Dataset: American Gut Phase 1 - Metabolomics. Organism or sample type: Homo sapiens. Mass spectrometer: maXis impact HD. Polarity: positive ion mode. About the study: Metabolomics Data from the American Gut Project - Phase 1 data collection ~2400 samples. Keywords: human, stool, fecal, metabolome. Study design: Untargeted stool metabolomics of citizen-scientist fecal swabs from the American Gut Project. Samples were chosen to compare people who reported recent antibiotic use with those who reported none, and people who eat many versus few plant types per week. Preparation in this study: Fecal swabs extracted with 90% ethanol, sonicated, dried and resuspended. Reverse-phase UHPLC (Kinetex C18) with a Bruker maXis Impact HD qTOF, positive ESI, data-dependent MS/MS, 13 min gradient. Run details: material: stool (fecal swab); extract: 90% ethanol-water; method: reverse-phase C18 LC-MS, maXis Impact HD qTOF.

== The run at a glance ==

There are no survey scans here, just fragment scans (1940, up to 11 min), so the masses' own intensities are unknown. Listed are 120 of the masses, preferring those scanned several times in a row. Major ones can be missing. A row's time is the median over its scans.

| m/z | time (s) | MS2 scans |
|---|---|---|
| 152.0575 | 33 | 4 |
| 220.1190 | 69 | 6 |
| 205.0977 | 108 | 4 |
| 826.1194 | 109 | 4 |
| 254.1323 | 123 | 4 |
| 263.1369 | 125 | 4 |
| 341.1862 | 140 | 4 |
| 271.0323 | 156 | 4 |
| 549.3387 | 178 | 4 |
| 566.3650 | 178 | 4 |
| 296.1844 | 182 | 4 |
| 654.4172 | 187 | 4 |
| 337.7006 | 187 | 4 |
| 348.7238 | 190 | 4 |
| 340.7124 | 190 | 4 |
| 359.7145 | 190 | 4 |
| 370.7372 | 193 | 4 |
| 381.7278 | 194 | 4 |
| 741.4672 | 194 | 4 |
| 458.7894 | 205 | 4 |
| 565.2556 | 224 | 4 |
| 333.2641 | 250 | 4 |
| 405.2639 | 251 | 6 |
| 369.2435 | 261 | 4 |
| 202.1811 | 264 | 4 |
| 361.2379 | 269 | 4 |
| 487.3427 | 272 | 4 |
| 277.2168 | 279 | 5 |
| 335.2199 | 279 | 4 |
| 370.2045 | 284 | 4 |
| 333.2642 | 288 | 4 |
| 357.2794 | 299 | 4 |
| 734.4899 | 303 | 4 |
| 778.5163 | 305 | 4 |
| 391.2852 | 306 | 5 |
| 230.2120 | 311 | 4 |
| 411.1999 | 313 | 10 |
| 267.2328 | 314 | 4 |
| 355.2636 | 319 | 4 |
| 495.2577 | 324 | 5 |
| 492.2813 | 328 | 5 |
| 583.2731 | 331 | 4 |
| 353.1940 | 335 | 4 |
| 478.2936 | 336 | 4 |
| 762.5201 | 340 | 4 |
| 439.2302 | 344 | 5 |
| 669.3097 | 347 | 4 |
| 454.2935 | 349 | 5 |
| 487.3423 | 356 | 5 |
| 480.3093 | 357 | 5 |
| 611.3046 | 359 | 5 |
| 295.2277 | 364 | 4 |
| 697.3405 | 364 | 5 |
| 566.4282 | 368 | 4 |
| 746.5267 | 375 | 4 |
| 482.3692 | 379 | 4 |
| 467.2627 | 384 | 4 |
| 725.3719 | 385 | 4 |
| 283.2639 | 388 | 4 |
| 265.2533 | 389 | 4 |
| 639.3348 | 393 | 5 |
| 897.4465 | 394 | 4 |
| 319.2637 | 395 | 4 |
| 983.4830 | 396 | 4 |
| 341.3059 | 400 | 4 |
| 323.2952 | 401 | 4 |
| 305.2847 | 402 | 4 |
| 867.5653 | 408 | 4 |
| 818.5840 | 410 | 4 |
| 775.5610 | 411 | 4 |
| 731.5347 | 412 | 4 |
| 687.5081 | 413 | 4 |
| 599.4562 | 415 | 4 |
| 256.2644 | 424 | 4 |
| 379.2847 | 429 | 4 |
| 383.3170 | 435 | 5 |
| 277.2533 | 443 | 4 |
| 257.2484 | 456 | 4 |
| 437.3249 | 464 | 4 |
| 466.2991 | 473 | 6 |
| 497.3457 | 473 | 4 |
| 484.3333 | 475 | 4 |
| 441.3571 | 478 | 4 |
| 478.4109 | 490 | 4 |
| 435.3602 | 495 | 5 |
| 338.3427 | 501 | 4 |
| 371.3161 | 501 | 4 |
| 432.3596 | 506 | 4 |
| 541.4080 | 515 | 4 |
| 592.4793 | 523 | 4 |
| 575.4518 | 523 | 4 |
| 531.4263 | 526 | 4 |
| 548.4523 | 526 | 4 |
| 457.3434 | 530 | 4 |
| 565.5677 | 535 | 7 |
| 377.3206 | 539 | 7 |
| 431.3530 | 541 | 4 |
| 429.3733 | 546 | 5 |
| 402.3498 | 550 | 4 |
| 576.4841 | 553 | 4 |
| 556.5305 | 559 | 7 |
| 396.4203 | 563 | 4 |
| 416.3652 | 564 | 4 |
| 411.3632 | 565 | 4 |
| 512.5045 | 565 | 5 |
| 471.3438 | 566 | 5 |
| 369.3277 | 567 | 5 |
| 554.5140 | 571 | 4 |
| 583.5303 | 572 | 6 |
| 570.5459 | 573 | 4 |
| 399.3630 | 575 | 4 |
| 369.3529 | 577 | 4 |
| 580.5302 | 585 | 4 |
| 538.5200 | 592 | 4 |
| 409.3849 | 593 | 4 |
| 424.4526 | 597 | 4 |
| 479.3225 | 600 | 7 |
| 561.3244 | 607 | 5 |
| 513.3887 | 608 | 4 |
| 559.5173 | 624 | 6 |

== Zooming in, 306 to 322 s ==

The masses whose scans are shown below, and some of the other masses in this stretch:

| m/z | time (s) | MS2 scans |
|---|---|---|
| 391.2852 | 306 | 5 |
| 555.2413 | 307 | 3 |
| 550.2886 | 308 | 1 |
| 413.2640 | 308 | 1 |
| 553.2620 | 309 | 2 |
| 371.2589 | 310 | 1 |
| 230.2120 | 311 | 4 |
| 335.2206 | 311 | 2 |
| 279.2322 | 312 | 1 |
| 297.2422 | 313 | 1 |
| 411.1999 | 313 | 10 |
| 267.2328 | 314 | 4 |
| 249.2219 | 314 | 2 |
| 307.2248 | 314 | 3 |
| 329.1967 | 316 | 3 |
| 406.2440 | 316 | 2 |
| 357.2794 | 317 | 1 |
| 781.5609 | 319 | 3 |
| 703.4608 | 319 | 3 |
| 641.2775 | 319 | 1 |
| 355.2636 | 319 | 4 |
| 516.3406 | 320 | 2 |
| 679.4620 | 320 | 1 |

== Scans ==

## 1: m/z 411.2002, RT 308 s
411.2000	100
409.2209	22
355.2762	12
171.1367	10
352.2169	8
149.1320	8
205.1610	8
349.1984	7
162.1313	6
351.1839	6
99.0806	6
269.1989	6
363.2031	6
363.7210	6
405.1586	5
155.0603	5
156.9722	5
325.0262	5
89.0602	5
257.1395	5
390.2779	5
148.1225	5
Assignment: Tentative composition C19H32NaO8+. This scan alone may not settle the call.

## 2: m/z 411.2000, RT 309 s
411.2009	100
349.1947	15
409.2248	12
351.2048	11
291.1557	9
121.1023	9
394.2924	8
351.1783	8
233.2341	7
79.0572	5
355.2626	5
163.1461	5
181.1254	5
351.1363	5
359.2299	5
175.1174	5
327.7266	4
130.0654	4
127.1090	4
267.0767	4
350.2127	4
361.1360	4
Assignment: Tentative composition C19H32NaO8+.

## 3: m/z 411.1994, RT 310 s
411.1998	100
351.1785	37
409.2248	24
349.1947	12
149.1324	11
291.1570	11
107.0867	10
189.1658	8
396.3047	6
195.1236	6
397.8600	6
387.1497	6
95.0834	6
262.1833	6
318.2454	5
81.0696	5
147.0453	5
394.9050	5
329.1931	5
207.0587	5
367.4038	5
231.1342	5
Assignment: Ion formula C19H32NaO8+; adduct and structure open.

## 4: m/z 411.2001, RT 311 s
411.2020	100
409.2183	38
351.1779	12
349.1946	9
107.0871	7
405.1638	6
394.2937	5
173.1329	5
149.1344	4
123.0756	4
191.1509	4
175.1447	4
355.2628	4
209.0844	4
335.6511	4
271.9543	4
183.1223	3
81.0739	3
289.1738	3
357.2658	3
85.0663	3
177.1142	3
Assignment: Ion formula C19H32NaO8+; adduct and structure open. This scan alone may not settle the call.

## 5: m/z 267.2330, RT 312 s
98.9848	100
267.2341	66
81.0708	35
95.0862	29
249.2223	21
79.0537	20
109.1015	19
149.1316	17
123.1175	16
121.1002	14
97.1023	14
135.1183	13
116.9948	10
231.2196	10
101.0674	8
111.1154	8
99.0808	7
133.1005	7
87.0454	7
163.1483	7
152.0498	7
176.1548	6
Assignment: Ion formula C17H31O2+; adduct and structure open.
Peak formulas, by exact mass: 79.0537 = C6H7+; 81.0708 = C6H9+; 87.0454 = C4H7O2+; 95.0862 = C7H11+; 97.1023 = C7H13+; 99.0808 = C6H11O+; 109.1015 = C8H13+; 123.1175 = C9H15+; 135.1183 = C10H15+; 163.1483 = C12H19+; 249.2223 = C17H29O+ loss of H2O; 267.2341 = precursor

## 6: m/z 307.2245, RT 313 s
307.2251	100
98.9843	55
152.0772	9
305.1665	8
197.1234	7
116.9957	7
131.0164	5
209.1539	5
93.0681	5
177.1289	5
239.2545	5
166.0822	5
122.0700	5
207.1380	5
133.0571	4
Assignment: Ion formula C17H32NaO3+; adduct and structure open. This ion alone may not settle the call.

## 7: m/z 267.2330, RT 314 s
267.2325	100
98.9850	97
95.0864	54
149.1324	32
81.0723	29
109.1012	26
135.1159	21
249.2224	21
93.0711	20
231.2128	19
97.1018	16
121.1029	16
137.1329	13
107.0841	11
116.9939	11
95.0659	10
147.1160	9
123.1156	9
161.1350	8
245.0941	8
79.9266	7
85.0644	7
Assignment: Tentative composition C17H31O2+. This scan alone may not settle the call.

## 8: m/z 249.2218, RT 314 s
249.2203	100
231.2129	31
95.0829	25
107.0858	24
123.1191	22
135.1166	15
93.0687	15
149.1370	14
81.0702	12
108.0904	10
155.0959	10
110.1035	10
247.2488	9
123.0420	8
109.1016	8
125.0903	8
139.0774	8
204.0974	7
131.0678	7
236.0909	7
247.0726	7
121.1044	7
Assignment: Small ions: 135.1166 C10H15+, 109.1016 C8H13+, 107.0858 C8H11+, 81.0702 C6H9+.

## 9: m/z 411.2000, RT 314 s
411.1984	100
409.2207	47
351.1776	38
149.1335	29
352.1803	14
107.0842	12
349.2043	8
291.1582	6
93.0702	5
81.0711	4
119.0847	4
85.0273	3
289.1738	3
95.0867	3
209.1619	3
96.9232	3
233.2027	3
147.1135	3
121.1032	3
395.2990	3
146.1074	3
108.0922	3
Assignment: Ion C19H32NaO8+, likely [M+Na]+ of C19H32O8; structure open. This scan alone may not settle the call.
Peak formulas, by exact mass: 81.0711 = C6H9+; 85.0273 = C2H6NaO2+; 93.0702 = C7H9+; 95.0867 = C7H11+; 149.1335 = C11H17+; 291.1582 = C15H24NaO4+; 351.1776 = C17H28NaO6+ loss of C2H4O2; 411.1984 = precursor

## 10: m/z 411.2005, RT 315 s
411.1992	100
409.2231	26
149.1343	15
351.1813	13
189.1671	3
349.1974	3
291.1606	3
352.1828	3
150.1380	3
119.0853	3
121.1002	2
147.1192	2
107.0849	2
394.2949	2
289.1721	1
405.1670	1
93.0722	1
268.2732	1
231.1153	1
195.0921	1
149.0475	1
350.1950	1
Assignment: Ion formula C19H32NaO8+; adduct and structure open. This scan alone may not settle the call.

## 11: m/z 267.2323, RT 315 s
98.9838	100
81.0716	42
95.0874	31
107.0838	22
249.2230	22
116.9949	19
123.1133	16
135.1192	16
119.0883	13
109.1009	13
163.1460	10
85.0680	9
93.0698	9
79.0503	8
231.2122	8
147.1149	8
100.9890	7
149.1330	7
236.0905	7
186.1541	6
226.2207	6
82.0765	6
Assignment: Tentative composition C17H31O2+. This scan alone may not settle the call. Some main peaks are unassigned, so the spectrum may be mixed.

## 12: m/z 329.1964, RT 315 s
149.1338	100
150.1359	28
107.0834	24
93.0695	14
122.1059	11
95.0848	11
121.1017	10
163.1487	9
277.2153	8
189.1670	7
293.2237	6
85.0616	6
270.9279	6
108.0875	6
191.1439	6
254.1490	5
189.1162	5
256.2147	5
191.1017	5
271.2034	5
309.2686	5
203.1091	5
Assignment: Ion C17H29O6+, likely [M+H]+ of C17H28O6; structure open.
Peak formulas, by exact mass: 93.0695 = C7H9+; 121.1017 = C9H13+; 149.1338 = C11H17+; 163.1487 = C12H19+; 191.1439 = C13H19O+

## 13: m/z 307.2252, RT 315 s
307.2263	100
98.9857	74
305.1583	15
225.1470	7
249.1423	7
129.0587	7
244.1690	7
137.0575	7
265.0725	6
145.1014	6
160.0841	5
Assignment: Ion formula C17H32NaO3+; adduct and structure open. This ion alone may not settle the call.

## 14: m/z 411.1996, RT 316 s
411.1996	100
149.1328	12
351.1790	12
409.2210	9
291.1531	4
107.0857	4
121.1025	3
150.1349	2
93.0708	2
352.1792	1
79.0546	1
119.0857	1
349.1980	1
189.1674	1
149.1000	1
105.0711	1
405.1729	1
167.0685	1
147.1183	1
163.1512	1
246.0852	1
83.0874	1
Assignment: Ion formula C19H32NaO8+; adduct and structure open. This scan alone may not settle the call.
Peak formulas, by exact mass: 79.0546 = C6H7+; 93.0708 = C7H9+; 105.0711 = C8H9+; 107.0857 = C8H11+; 119.0857 = C9H11+; 121.1025 = C9H13+; 147.1183 = C11H15+; 149.1328 = C11H17+; 167.0685 = C7H12NaO3+; 351.1790 = C17H28NaO6+ loss of C2H4O2; 411.1996 = precursor

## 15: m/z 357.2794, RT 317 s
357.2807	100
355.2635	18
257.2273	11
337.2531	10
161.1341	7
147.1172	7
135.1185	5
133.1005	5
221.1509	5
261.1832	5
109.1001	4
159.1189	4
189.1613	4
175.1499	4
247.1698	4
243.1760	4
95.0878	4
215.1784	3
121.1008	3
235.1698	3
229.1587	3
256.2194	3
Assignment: Ion formula C24H37O2+; adduct and structure open. Possibly formed in the source.

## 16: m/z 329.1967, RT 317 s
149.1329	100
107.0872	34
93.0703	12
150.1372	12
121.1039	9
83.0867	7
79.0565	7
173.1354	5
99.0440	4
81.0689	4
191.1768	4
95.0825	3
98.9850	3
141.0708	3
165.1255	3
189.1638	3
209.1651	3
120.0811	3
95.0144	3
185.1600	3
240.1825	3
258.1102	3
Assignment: Ion C17H29O6+, likely [M+H]+ of C17H28O6; structure open. This scan alone may not settle the call.
Peak formulas, by exact mass: 83.0867 = C6H11+; 93.0703 = C7H9+; 99.0440 = C5H7O2+; 149.1329 = C11H17+

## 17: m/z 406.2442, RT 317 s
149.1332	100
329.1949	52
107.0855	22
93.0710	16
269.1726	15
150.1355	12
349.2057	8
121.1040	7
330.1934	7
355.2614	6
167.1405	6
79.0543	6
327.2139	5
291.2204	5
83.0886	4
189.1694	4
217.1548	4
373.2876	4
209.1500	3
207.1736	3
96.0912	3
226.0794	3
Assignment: Elutes with scan 9, and together they fit one molecule, C19H32O8, as [M+Na]+ there and [M+NH4]+ here. So this ion is probably C19H36NO8+.
Candidates for C19H32O8 [M+NH4]+, with the chance of each: icariside B5, CC1=CC(=O)CC(C)(C)C1(O)CCC(C)OC1OC(CO)C(O)C(O)C1O, p=6%; Rehmaionoside C, CC(=O)C=CC1(O)C(C)(C)CCCC1(C)OC1OC(CO)C(O)C(O)C1O, p=4%; other, p=90%
Peak formulas, by exact mass: 79.0543 = C6H7+; 93.0710 = C7H9+; 107.0855 = C8H11+; 149.1332 = C11H17+; 330.1934 = C16H28NO6+ loss of C3H8O2

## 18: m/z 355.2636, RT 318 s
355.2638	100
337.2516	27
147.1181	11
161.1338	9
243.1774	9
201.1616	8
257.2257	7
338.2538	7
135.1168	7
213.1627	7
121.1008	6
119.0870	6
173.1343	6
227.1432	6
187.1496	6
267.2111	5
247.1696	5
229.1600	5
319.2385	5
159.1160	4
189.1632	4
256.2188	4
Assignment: Ion formula C24H35O2+; adduct and structure open. Possibly formed in the source.

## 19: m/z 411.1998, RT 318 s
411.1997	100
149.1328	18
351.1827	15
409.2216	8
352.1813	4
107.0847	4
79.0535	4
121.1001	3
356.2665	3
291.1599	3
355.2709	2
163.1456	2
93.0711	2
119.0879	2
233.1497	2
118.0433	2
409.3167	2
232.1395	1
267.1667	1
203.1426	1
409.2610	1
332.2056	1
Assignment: Tentative composition C19H32NaO8+. This scan alone may not settle the call.
Peak formulas, by exact mass: 93.0711 = C7H9+; 149.1328 = C11H17+; 291.1599 = C17H23O4+; 351.1827 = C19H27O6+; 411.1997 = precursor

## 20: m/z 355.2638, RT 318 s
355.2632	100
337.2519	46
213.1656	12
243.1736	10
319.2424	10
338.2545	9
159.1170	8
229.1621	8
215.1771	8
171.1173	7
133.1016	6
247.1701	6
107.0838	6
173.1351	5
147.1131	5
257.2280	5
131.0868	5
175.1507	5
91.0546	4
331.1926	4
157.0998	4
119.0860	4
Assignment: Ion formula C24H35O2+; adduct and structure open. Possibly formed in the source.

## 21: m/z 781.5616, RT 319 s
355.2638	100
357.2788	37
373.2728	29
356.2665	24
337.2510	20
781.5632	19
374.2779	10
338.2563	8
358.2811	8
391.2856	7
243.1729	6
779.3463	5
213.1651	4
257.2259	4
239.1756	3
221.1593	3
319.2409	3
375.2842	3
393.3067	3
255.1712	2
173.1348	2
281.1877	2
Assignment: Ion formula C48H77O8+; adduct and structure open. This scan alone may not settle the call.
Candidates, with the chance of each: 7alpha-hydroxy-3-oxo-5beta-cholan-24-oate, CC(CCC(=O)O)C1CCC2C3C(O)CC4CC(=O)CCC4(C)C3CCC12C as [2M+H]+, p=9%; CC(CCC(=O)O)C1CCC2C3C(O)CC4CC(OC(=O)CCC(C)C5CCC6C7C(O)CC8CC(O)CCC8(C)C7CC(=O)C56C)CCC4(C)C3CCC12C as [M+H]+, p=5%; 12alpha-hydroxy-3-oxo-5beta-cholan-24-oate, CC(CCC(=O)O)C1CCC2C3CCC4CC(=O)CCC4(C)C3CC(O)C12C as [2M+H]+, p=4%; other, p=82%
Peak formulas, by exact mass: 213.1651 = C16H21+; 355.2638 = C24H35O2+; 357.2788 = C24H37O2+; 391.2856 = C24H39O4+; 781.5632 = precursor

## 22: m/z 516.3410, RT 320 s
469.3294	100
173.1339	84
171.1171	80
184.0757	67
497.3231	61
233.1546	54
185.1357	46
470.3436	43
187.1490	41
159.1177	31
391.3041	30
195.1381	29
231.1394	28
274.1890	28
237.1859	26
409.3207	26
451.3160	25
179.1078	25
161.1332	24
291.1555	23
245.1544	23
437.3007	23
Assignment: Small ions: 173.1339 C13H17+, 171.1171 C13H15+, 161.1332 C12H17+, 159.1177 C12H15+.

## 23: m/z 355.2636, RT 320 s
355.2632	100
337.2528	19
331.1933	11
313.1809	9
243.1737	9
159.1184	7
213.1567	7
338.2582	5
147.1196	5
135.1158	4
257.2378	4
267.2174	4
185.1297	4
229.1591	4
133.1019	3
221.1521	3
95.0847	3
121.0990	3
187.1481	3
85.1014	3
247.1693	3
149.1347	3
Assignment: Ion formula C24H35O2+; adduct and structure open. Possibly formed in the source.

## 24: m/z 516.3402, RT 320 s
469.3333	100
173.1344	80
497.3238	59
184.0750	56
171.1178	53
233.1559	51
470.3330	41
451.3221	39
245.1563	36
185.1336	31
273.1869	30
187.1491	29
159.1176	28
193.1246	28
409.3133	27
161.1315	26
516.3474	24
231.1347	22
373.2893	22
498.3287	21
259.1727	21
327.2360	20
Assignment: Small ions: 171.1178 C13H15+, 159.1176 C12H15+.

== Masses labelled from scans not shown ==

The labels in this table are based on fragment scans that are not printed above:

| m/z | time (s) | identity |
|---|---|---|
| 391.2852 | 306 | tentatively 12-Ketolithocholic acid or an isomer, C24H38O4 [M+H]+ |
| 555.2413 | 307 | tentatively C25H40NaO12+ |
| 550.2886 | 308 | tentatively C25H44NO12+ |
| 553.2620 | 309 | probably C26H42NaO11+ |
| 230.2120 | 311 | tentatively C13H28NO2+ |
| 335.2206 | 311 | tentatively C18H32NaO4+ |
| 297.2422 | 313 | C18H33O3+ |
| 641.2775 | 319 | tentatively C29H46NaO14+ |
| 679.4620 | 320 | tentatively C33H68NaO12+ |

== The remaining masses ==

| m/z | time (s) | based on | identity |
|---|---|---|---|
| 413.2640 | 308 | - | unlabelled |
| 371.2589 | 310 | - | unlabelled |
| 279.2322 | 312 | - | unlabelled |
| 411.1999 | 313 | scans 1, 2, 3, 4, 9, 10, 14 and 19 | probably C19H32O8 [M+Na]+ |
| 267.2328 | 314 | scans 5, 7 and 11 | C17H31O2+ |
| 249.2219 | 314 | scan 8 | unlabelled |
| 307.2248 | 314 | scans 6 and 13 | probably C17H32NaO3+ |
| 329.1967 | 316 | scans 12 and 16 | probably C17H28O6 [M+H]+ |
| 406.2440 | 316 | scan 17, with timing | probably [M+NH4]+ of the molecule that gives 411.1999 (C19H32O8) |
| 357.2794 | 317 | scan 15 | probably C24H37O2+ |
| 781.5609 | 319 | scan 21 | probably C48H77O8+ |
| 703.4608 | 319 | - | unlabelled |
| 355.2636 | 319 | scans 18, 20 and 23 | probably C24H35O2+ |
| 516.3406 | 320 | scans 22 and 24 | unlabelled |

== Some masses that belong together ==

- At 313 s, 2 masses probably come from one molecule, C19H32O8: 411.1999 [M+Na]+ and 406.2440 [M+NH4]+.